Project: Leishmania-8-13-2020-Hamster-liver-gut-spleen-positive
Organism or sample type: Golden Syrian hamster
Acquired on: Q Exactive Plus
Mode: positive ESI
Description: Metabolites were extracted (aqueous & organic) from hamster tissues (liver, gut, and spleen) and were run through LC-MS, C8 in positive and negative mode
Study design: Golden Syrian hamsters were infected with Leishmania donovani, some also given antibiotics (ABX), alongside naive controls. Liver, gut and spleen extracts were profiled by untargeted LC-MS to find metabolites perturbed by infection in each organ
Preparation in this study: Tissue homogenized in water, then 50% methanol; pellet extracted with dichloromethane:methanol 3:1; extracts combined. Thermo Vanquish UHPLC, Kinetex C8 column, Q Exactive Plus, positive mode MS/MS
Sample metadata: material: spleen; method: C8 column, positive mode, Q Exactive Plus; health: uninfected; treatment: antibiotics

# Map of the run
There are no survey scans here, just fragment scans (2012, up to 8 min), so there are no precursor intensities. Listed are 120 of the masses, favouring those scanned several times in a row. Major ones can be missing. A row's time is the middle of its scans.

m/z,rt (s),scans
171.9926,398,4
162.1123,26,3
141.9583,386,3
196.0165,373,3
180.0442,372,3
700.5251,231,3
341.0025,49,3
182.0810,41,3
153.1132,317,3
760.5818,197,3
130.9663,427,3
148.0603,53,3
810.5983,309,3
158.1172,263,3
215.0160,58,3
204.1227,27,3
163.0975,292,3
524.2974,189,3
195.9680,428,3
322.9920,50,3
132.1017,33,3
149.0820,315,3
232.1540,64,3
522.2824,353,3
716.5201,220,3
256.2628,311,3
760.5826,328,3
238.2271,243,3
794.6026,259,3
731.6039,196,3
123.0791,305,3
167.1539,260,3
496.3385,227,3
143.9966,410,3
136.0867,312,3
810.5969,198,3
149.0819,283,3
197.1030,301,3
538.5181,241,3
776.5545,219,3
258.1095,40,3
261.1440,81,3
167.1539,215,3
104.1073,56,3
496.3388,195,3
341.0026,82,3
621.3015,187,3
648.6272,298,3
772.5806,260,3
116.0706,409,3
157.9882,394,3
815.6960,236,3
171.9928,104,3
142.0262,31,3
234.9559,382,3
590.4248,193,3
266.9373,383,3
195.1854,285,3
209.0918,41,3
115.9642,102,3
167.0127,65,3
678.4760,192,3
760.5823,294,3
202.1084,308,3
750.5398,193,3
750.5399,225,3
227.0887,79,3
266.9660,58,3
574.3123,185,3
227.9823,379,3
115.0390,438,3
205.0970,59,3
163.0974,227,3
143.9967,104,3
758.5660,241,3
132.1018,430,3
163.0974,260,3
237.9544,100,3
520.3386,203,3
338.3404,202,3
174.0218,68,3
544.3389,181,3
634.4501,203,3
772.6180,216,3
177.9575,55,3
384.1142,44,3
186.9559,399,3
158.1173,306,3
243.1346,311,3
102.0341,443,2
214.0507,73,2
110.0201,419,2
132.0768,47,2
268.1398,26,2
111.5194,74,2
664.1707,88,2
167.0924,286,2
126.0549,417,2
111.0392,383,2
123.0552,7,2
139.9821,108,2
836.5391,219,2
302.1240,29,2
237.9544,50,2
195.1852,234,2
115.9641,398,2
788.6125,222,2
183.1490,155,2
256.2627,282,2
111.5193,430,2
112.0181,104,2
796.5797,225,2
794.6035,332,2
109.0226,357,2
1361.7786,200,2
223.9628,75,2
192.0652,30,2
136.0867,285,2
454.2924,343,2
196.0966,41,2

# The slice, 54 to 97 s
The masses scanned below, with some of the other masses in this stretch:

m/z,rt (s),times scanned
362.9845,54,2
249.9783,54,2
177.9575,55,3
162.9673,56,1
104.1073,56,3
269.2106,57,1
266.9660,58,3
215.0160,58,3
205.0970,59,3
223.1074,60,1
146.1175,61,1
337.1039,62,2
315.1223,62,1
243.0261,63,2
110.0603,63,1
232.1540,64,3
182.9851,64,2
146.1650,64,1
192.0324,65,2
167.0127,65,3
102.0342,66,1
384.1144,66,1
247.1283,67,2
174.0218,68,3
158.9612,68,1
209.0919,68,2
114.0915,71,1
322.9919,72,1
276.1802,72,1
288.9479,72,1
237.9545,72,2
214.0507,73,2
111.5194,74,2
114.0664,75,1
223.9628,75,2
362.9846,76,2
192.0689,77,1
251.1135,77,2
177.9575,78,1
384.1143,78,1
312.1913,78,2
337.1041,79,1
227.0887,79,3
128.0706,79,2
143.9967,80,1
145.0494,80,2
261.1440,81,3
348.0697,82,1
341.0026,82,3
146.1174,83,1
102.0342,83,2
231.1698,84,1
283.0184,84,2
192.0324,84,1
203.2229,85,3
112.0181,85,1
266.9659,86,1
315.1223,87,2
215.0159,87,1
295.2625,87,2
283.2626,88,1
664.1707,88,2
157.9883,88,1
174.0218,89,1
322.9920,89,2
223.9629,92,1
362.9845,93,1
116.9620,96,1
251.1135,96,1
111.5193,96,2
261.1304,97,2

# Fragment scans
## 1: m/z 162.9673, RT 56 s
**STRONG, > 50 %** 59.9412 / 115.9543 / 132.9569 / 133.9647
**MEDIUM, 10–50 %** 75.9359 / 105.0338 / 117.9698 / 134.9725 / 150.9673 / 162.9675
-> Likely inorganic or metal-containing ion.

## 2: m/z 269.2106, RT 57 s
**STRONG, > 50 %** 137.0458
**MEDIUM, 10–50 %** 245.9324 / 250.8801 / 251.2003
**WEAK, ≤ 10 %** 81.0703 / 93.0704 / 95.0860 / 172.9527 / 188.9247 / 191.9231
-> Composition C16H29O3+; not identified further. This scan alone may not settle the call. Much of the strong signal is not assigned to this ion.

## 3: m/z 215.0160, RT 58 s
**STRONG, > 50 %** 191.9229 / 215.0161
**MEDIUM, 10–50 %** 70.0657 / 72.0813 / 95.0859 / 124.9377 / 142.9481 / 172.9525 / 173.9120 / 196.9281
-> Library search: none. Formula: undetermined.

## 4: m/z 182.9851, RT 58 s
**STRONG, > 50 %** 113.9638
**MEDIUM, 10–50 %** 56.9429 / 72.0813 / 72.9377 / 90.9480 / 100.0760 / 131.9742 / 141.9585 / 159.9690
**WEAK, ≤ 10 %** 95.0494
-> Likely inorganic or metal-containing ion.

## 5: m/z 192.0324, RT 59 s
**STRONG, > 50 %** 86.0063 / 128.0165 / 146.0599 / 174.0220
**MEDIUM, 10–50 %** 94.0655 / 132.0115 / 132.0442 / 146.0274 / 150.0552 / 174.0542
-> C6H10NO4S+; most likely C6H9NO4S as [M+H]+. No structure assigned. Likely class: Carboxylic acids and derivatives.
Peak assignments:
174.0220 = C6H8NO3S+
146.0274 = C5H8NO2S+
132.0115 = C4H6NO2S+
128.0165 = C5H6NOS+
94.0655 = C6H8N+
86.0063 = C3H4NS+
Candidates for C6H9NO4S [M+H]+, with the chance of each:
2-(carboxymethyl)-1,3-thiazolidine-4-carboxylic acid, O=C(O)CC1NC(C(=O)O)CS1: 19%
2-methyl-1,3-thiazolidine-2,4-dicarboxylic acid, CC1(C(=O)O)NC(C(=O)O)CS1: 3%
not listed: 78%

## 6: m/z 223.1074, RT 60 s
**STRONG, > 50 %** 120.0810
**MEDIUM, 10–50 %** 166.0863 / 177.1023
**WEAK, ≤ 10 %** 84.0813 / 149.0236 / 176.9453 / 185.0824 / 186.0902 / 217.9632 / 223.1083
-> Likely Glycyl-phenylalanine, NCC(=O)NC(Cc1ccccc1)C(=O)O or a close isomer (C11H14N2O3, [M+H]+). Likely class: Carboxylic acids and derivatives.
Peak assignments:
223.1083 = C11H15N2O3+ (precursor)
177.1023 = C10H13N2O+
166.0863 = C9H12NO2+
149.0236 = C8H5O3+
120.0810 = C8H10N+
84.0813 = C5H10N+

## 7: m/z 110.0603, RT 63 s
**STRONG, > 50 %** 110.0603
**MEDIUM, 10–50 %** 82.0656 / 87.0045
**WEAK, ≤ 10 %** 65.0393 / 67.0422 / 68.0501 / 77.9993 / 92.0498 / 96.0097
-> Ion formula probably C6H8NO+.

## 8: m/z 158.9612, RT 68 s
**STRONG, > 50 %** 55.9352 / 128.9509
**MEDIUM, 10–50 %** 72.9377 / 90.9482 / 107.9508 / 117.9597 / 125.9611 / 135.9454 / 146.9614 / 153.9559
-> Likely inorganic or metal-containing ion.

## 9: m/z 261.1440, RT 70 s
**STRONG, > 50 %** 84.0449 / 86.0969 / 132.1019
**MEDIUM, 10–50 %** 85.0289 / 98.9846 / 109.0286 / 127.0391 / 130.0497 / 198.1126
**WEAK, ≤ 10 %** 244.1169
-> Tentative: gamma-Glutamylleucine (C11H20N2O5, [M+H]+), CC(C)CC(NC(=O)CCC(N)C(=O)O)C(=O)O, or a close isomer. Class: Carboxylic acids and derivatives.
Peak assignments:
198.1126 = C10H16NO3+
132.1019 = C6H14NO2+
130.0497 = C5H8NO3+
86.0969 = C5H12N+
84.0449 = C4H6NO+

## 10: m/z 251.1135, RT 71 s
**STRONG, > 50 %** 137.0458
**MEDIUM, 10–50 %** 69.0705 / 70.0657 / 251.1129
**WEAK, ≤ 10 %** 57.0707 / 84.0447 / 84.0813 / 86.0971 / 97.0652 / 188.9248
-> C11H15N4O3+; most likely C11H14N4O3 as [M+H]+. No structure assigned.
Peak assignments:
251.1129 = C11H15N4O3+ (precursor)
137.0458 = C5H5N4O+
97.0652 = C6H9O+
86.0971 = C5H12N+
84.0813 = C5H10N+
84.0447 = C4H6NO+
70.0657 = C4H8N+
69.0705 = C5H9+
57.0707 = C4H9+

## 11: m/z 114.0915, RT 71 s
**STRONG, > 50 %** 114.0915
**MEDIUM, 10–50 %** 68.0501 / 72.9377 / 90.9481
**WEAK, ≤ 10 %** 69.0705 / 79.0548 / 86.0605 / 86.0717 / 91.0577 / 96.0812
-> [M+H]+ of C6H11NO; best candidate, uncertain: Caprolactam, OC1=NCCCCC1.
Peak assignments:
114.0915 = C6H12NO+ (precursor)
96.0812 = C6H10N+
86.0605 = C4H8NO+
79.0548 = C6H7+
69.0705 = C5H9+
68.0501 = C4H6N+
Candidates, with the chance of each:
Caprolactam, OC1=NCCCCC1 as [M+H]+: 67%
Aminocaproic acid, NCCCCCC(=O)O as [M+H-H2O]+: 4%
not listed: 29%

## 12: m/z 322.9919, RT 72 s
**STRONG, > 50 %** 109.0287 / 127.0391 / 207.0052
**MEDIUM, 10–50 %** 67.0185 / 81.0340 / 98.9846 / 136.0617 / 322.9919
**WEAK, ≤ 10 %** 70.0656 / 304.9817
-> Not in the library, but it fragments like Inositol 3,4-bisphosphate (O=P(O)(O)OC1C(O)C(O)C(O)C(O)C1OP(=O)(O)O) offset by -18.0106 = -H2O. Ion formula C6H13O11P2+. The link is tentative.
Peak assignments:
322.9919 = C6H13O11P2+ (precursor)
304.9817 = C6H11O10P2+
127.0391 = C6H7O3+
109.0287 = C6H5O2+
98.9846 = H4O4P+
81.0340 = C5H5O+

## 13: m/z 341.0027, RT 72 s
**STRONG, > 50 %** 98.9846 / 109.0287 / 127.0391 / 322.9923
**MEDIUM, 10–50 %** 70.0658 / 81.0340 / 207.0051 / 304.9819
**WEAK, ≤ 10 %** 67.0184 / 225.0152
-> Putatively Fosfructose (C6H14O12P2, [M+H]+): O=P(O)(O)OCC1OC(O)(COP(=O)(O)O)C(O)C1O Stereochemistry is not determined. (Organic oxygen compounds / Organooxygen compounds).
Peak assignments:
322.9923 = C6H13O11P2+
304.9819 = C6H11O10P2+
127.0391 = C6H7O3+
109.0287 = C6H5O2+
98.9846 = H4O4P+
81.0340 = C5H5O+
67.0184 = C4H3O+

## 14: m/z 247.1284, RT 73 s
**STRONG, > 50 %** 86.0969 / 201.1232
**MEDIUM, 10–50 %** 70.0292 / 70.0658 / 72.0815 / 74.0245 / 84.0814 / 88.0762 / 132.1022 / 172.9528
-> C10H19N2O5+; most likely C10H18N2O5 as [M+H]+. No structure assigned. Likely class: Carboxylic acids and derivatives.
Peak assignments:
201.1232 = C9H17N2O3+
132.1022 = C6H14NO2+
88.0762 = C4H10NO+
86.0969 = C5H12N+
84.0814 = C5H10N+
74.0245 = C2H4NO2+
72.0815 = C4H10N+
70.0658 = C4H8N+
70.0292 = C3H4NO+
Candidates for C10H18N2O5 [M+H]+, with the chance of each:
Asp-Ile, CCC(C)C(NC(=O)C(N)CC(=O)O)C(=O)O: 14%
beta-Aspartylleucine, CC(C)CC(NC(=O)CC(N)C(=O)O)C(=O)O: 10%
Leu-Asp, CC(C)CC(N)C(=O)NC(CC(=O)O)C(=O)O: 7%
aspartylleucine, CC(C)CC(NC(=O)C(N)CC(=O)O)C(=O)O: 5%
CCC(C)C(N)C(=O)OC(=O)CC(N)C(=O)O: 4%
not listed: 60%

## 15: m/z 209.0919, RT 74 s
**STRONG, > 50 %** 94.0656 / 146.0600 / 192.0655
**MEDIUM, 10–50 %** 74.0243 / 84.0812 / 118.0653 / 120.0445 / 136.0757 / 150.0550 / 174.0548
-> C10H12N2O3, [M+H]+: Kynurenine or an isomer (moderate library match). Nc1ccccc1C(=O)CC(N)C(=O)O.
Peak assignments:
192.0655 = C10H10NO3+
174.0548 = C10H8NO2+
150.0550 = C8H8NO2+
146.0600 = C9H8NO+
136.0757 = C8H10NO+
120.0445 = C7H6NO+
118.0653 = C8H8N+
94.0656 = C6H8N+
74.0243 = C2H4NO2+

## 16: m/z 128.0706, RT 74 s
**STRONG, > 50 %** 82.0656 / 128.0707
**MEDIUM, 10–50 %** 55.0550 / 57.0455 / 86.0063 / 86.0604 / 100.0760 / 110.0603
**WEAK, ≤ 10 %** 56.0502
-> Composition C6H10NO2+; not identified further.
Peak assignments:
128.0707 = C6H10NO2+ (precursor)
110.0603 = C6H8NO+
100.0760 = C5H10NO+
86.0604 = C4H8NO+
82.0656 = C5H8N+
56.0502 = C3H6N+
55.0550 = C4H7+

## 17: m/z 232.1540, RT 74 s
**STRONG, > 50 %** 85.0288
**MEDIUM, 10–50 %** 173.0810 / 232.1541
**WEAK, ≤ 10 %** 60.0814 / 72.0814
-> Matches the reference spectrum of CAR 4:0: C11H22NO4, ion [M]+.
Peak assignments:
232.1541 = C11H22NO4+ (precursor)
173.0810 = C8H13O4+
85.0288 = C4H5O2+
60.0814 = C3H10N+

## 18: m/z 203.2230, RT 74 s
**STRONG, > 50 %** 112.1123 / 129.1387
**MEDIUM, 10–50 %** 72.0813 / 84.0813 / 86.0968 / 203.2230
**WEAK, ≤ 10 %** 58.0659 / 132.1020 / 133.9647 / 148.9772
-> Putatively Spermine (C10H26N4, [M+H]+): NCCCNCCCCNCCCN A positional isomer or stereoisomer could give the same spectrum.
Peak assignments:
203.2230 = C10H27N4+ (precursor)
129.1387 = C7H17N2+ (*CCCCNCCCN)
84.0813 = C5H10N+
72.0813 = C4H10N+
58.0659 = C3H8N+

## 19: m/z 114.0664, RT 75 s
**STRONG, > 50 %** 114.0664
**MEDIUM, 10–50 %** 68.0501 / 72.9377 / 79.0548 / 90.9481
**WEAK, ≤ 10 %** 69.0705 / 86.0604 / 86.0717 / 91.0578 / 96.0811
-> Composition C4H8N3O+; not identified further. This scan alone may not settle the call.

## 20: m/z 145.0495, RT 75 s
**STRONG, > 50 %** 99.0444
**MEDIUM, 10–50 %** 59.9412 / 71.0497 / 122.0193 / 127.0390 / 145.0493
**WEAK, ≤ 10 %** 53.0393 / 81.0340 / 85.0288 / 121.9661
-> Composition C6H9O4+; not identified further.
Peak assignments:
145.0493 = C6H9O4+ (precursor)
127.0390 = C6H7O3+
99.0444 = C5H7O2+
85.0288 = C4H5O2+
81.0340 = C5H5O+
71.0497 = C4H7O+
53.0393 = C4H5+

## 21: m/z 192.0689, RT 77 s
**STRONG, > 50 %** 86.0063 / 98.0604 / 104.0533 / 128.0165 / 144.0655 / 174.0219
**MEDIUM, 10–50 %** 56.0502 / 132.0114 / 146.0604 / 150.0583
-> [M+H]+ of C7H13NO3S; best candidate, uncertain: N-acetyl-dl-methionine, CSCCC(NC(C)=O)C(=O)O. Likely class: Carboxylic acids and derivatives.
Peak assignments:
150.0583 = C5H12NO2S+
144.0655 = C6H10NO3+
132.0114 = C4H6NO2S+
128.0165 = C5H6NOS+
104.0533 = C4H10NS+
98.0604 = C5H8NO+
86.0063 = C3H4NS+
56.0502 = C3H6N+
Candidates for C7H13NO3S [M+H]+, with the chance of each:
N-acetyl-dl-methionine, CSCCC(NC(C)=O)C(=O)O: 68%
not listed: 32%

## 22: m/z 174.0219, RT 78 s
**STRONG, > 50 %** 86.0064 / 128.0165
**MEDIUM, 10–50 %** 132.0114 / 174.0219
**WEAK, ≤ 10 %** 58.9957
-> This mass peaks at the same time as that of scan 5, and together they fit one molecule, C6H9NO4S, as [M+H]+ there and [M+H-H2O]+ here. That would make the ion C6H8NO3S+.
Peak assignments:
174.0219 = C6H8NO3S+ (precursor)
132.0114 = C4H6NO2S+
128.0165 = C5H6NOS+
86.0064 = C3H4NS+
58.9957 = C2H3S+

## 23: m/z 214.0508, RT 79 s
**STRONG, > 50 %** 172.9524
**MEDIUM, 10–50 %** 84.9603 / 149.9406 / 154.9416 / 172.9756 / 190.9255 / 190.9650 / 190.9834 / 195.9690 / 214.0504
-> Appears at about the same time as scan 21, and together they fit one molecule, C7H13NO3S, as [M+H]+ there and [M+Na]+ here. That would make the ion C7H13NNaO3S+.

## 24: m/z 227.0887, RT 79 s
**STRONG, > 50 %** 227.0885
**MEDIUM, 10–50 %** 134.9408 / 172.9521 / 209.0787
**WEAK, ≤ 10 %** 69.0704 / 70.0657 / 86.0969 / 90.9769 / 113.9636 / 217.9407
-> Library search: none. Formula: undetermined. Precursor loses H2O to 209.0787. By mass alone: 69.0704 C5H9+.

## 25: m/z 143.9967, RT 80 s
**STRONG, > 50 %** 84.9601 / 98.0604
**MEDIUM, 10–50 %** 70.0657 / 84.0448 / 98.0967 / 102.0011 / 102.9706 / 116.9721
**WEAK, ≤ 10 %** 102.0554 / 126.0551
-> Likely calcium adduct ion: CaC4H5N2Na+. This scan alone may not settle the call.

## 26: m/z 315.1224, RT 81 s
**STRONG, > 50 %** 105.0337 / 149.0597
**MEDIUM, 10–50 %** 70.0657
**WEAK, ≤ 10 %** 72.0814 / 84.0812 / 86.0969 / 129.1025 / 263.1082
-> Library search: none. Formula candidates: C11H19N6O3S+, score 0.25. By mass alone: 129.1025 C6H13N2O+, 86.0969 C5H12N+, 84.0812 C5H10N+, 72.0814 C4H10N+, 70.0657 C4H8N+.

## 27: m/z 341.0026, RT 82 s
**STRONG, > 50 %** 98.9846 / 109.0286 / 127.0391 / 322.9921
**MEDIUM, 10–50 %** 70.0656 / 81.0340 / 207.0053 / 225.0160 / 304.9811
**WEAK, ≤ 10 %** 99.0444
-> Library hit: Fosfructose; C6H14O12P2; [M+H]+; O=P(O)(O)OCC1OC(O)(COP(=O)(O)O)C(O)C1O. A positional isomer or stereoisomer could give the same spectrum. Class: Organic oxygen compounds > Organooxygen compounds.
Peak assignments:
127.0391 = C6H7O3+
109.0286 = C6H5O2+
99.0444 = C5H7O2+
98.9846 = H4O4P+
81.0340 = C5H5O+

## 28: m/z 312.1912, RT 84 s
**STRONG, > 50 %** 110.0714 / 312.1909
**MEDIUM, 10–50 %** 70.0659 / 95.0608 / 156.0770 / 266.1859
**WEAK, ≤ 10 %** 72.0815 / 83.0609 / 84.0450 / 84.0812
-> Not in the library, but it fragments like a known compound (CCCCCCCCC(=O)NC(Cc1c[nH]cn1)C(=O)O) offset by +15.9949 = +O. Formula C15H25N3O4, [M+H]+. Probably an extra oxygen (hydroxylated or oxidized form); the site is not known. The link is tentative.
Peak assignments:
312.1909 = C15H26N3O4+ (precursor)
266.1859 = C14H24N3O2+
156.0770 = C6H10N3O2+
110.0714 = C5H8N3+
95.0608 = C5H7N2+
84.0812 = C5H10N+
84.0450 = C4H6NO+
83.0609 = C4H7N2+
72.0815 = C4H10N+
70.0659 = C4H8N+

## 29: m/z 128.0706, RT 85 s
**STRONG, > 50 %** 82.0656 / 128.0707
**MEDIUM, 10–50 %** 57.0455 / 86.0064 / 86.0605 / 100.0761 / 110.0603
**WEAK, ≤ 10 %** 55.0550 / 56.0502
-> Composition C6H10NO2+; not identified further.
Peak assignments:
128.0707 = C6H10NO2+ (precursor)
110.0603 = C6H8NO+
100.0761 = C5H10NO+
86.0605 = C4H8NO+
82.0656 = C5H8N+
56.0502 = C3H6N+
55.0550 = C4H7+

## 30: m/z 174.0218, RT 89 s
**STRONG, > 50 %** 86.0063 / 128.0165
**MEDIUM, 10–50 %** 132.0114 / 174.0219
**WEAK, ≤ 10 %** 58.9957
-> C6H8NO3S+; most likely C6H7NO3S as [M+H]+. No structure assigned.
Peak assignments:
174.0219 = C6H8NO3S+ (precursor)
132.0114 = C4H6NO2S+
128.0165 = C5H6NOS+
86.0063 = C3H4NS+
58.9957 = C2H3S+
Candidates for C6H7NO3S [M+H]+, with the chance of each:
CC(=O)C1=NC(C(=O)O)CS1 (in silico): 21%
7-oxo-4-thia-1-azabicyclo[3.2.0]heptane-2-carboxylic acid, O=C(O)C1CSC2CC(=O)N21: 7%
not listed: 72%

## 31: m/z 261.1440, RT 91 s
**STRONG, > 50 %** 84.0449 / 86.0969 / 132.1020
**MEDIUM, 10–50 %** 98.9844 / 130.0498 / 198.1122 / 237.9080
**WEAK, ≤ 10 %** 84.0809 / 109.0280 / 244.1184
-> [M+H]+, C11H20N2O5, C(C(C)C)C(NC(=O)CCC(N)C(=O)O)C(=O)O, gamma-Glutamylleucine [level 2] Isomers are not excluded.
Peak assignments:
244.1184 = C11H18NO5+
198.1122 = C10H16NO3+
132.1020 = C6H14NO2+
130.0498 = C5H8NO3+
86.0969 = C5H12N+
84.0449 = C4H6NO+

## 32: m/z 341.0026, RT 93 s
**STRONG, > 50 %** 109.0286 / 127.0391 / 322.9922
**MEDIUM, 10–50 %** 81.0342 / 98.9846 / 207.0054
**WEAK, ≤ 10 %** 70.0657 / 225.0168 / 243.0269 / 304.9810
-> C6H15O12P2+; most likely C6H14O12P2 as [M+H]+. No structure assigned. Likely class: Organooxygen compounds.
Peak assignments:
322.9922 = C6H13O11P2+
243.0269 = C6H12O8P+
127.0391 = C6H7O3+
109.0286 = C6H5O2+
98.9846 = H4O4P+
81.0342 = C5H5O+
Candidates for C6H14O12P2 [M+H]+, with the chance of each:
1,6-di-O-phosphono-fructose, O=C(COP(=O)(O)O)C(O)C(O)C(O)COP(=O)(O)O: 16%
Fosfructose, O=P(O)(O)OCC1OC(O)(COP(=O)(O)O)C(O)C1O: 14%
1D-Myo-inositol 1,3-bisphosphate, O=P(O)(O)OC1C(O)C(O)C(O)C(OP(=O)(O)O)C1O: 9%
Glucose-1,6-diphosphate, O=P(O)(O)OCC1OC(OP(=O)(O)O)C(O)C(O)C1O: 7%
O=P(O)(O)OCC1OC(O)C(OP(=O)(O)O)C(O)C1O (in silico): 4%
not listed: 50%

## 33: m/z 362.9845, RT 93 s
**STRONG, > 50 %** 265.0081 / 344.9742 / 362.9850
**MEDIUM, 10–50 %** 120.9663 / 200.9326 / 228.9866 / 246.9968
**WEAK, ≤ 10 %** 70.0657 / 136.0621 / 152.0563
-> C6H14NaO12P2+; most likely C6H14O12P2 as [M+Na]+. No structure assigned. Another ion of the same compound would help confirm this.
Peak assignments:
362.9850 = C6H14NaO12P2+ (precursor)
344.9742 = C6H12NaO11P2+
265.0081 = C6H11NaO8P+
200.9326 = H4NaO7P2+

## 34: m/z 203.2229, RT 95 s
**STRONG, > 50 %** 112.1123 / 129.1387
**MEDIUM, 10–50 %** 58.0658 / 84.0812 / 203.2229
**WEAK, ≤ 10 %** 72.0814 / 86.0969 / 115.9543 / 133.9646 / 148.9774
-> [M+H]+ of Spermine (C10H26N4); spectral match. NCCCNCCCCNCCCN A positional isomer or stereoisomer could give the same spectrum. Class: Organic nitrogen compounds > Organonitrogen compounds.
Peak assignments:
203.2229 = C10H27N4+ (precursor)
129.1387 = C7H17N2+ (*CCCCNCCCN)
84.0812 = C5H10N+
72.0814 = C4H10N+
58.0658 = C3H8N+

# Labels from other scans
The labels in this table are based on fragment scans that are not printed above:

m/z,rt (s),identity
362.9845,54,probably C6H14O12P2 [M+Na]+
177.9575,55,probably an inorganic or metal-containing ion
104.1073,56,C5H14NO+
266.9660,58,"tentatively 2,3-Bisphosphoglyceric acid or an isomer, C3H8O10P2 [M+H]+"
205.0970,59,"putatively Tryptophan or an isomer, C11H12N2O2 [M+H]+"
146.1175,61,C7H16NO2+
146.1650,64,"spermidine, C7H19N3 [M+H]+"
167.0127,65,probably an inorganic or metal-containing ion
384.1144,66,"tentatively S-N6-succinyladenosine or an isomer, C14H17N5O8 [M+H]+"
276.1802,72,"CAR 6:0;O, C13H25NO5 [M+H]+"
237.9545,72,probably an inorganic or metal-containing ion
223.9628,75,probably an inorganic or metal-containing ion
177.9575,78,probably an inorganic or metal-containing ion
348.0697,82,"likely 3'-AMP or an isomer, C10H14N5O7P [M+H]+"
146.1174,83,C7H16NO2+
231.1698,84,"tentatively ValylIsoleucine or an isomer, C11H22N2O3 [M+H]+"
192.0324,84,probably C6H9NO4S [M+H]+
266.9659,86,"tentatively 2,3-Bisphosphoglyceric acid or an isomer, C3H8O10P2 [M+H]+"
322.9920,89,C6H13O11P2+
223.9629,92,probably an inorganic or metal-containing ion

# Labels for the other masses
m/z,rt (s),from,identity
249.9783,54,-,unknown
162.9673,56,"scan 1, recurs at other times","probably an inorganic or metal-containing ion (perhaps background, or a peak's tail)"
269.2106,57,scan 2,probably C16H29O3+ (the spectrum may be mixed)
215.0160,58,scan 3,unknown
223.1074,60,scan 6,"likely Glycyl-phenylalanine or an isomer, C11H14N2O3 [M+H]+"
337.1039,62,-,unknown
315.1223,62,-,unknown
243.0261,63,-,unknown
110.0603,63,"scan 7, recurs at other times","tentatively C6H8NO+ (perhaps background, or a peak's tail)"
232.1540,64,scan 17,"putatively CAR 4:0, C11H22NO4 [M]+"
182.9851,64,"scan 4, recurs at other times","probably an inorganic or metal-containing ion (perhaps background, or a peak's tail)"
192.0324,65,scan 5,probably C6H9NO4S [M+H]+
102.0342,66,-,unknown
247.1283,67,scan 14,probably C10H18N2O5 [M+H]+
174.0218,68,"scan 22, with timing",probably [M+H-H2O]+ of the molecule that gives 192.0324 (C6H9NO4S)
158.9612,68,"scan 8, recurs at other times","probably an inorganic or metal-containing ion (perhaps background, or a peak's tail)"
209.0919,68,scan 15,"tentatively Kynurenine or an isomer, C10H12N2O3 [M+H]+"
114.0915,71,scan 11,"tentatively Caprolactam, C6H11NO [M+H]+, usually a lab contaminant"
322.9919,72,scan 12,C6H13O11P2+
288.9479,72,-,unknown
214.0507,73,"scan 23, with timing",probably [M+Na]+ of the molecule that gives 192.0689 (tentatively N-acetyl-dl-methionine)
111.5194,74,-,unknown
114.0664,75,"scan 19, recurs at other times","probably C4H8N3O+ (perhaps background, or a peak's tail)"
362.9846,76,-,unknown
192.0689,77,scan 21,"tentatively N-acetyl-dl-methionine, C7H13NO3S [M+H]+"
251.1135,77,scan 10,probably C11H14N4O3 [M+H]+
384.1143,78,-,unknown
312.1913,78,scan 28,probably C15H25N3O4 [M+H]+
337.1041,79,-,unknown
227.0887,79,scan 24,unknown
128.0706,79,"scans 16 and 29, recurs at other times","C6H10NO2+ (perhaps background, or a peak's tail)"
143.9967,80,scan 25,probably a calcium adduct ion
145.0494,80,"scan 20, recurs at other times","C6H9O4+ (perhaps background, or a peak's tail)"
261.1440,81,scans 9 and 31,"putatively gamma-Glutamylleucine or an isomer, C11H20N2O5 [M+H]+"
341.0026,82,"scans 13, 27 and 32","putatively Fosfructose or an isomer, C6H14O12P2 [M+H]+"
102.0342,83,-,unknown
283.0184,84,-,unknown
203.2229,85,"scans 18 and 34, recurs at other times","putatively Spermine, C10H26N4 [M+H]+ (perhaps background, or a peak's tail)"
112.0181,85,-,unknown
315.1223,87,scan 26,unknown
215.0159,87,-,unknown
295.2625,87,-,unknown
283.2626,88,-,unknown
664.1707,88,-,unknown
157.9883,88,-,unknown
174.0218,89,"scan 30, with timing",probably [M+H-H2O]+ of the molecule that gives 192.0324 (C6H9NO4S)
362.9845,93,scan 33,probably C6H14O12P2 [M+Na]+
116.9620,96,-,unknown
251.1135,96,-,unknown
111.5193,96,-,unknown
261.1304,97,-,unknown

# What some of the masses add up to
- At 65 s, 2 masses probably come from one molecule, C6H9NO4S: 192.0324 [M+H]+ and 174.0218 [M+H-H2O]+.
- At 77 s, 2 masses probably come from one molecule, tentatively N-acetyl-dl-methionine (C7H13NO3S): 192.0689 [M+H]+ and 214.0507 [M+Na]+.
- At 84 s, 2 masses probably come from one molecule, C6H9NO4S: 192.0324 [M+H]+ and 174.0218 [M+H-H2O]+.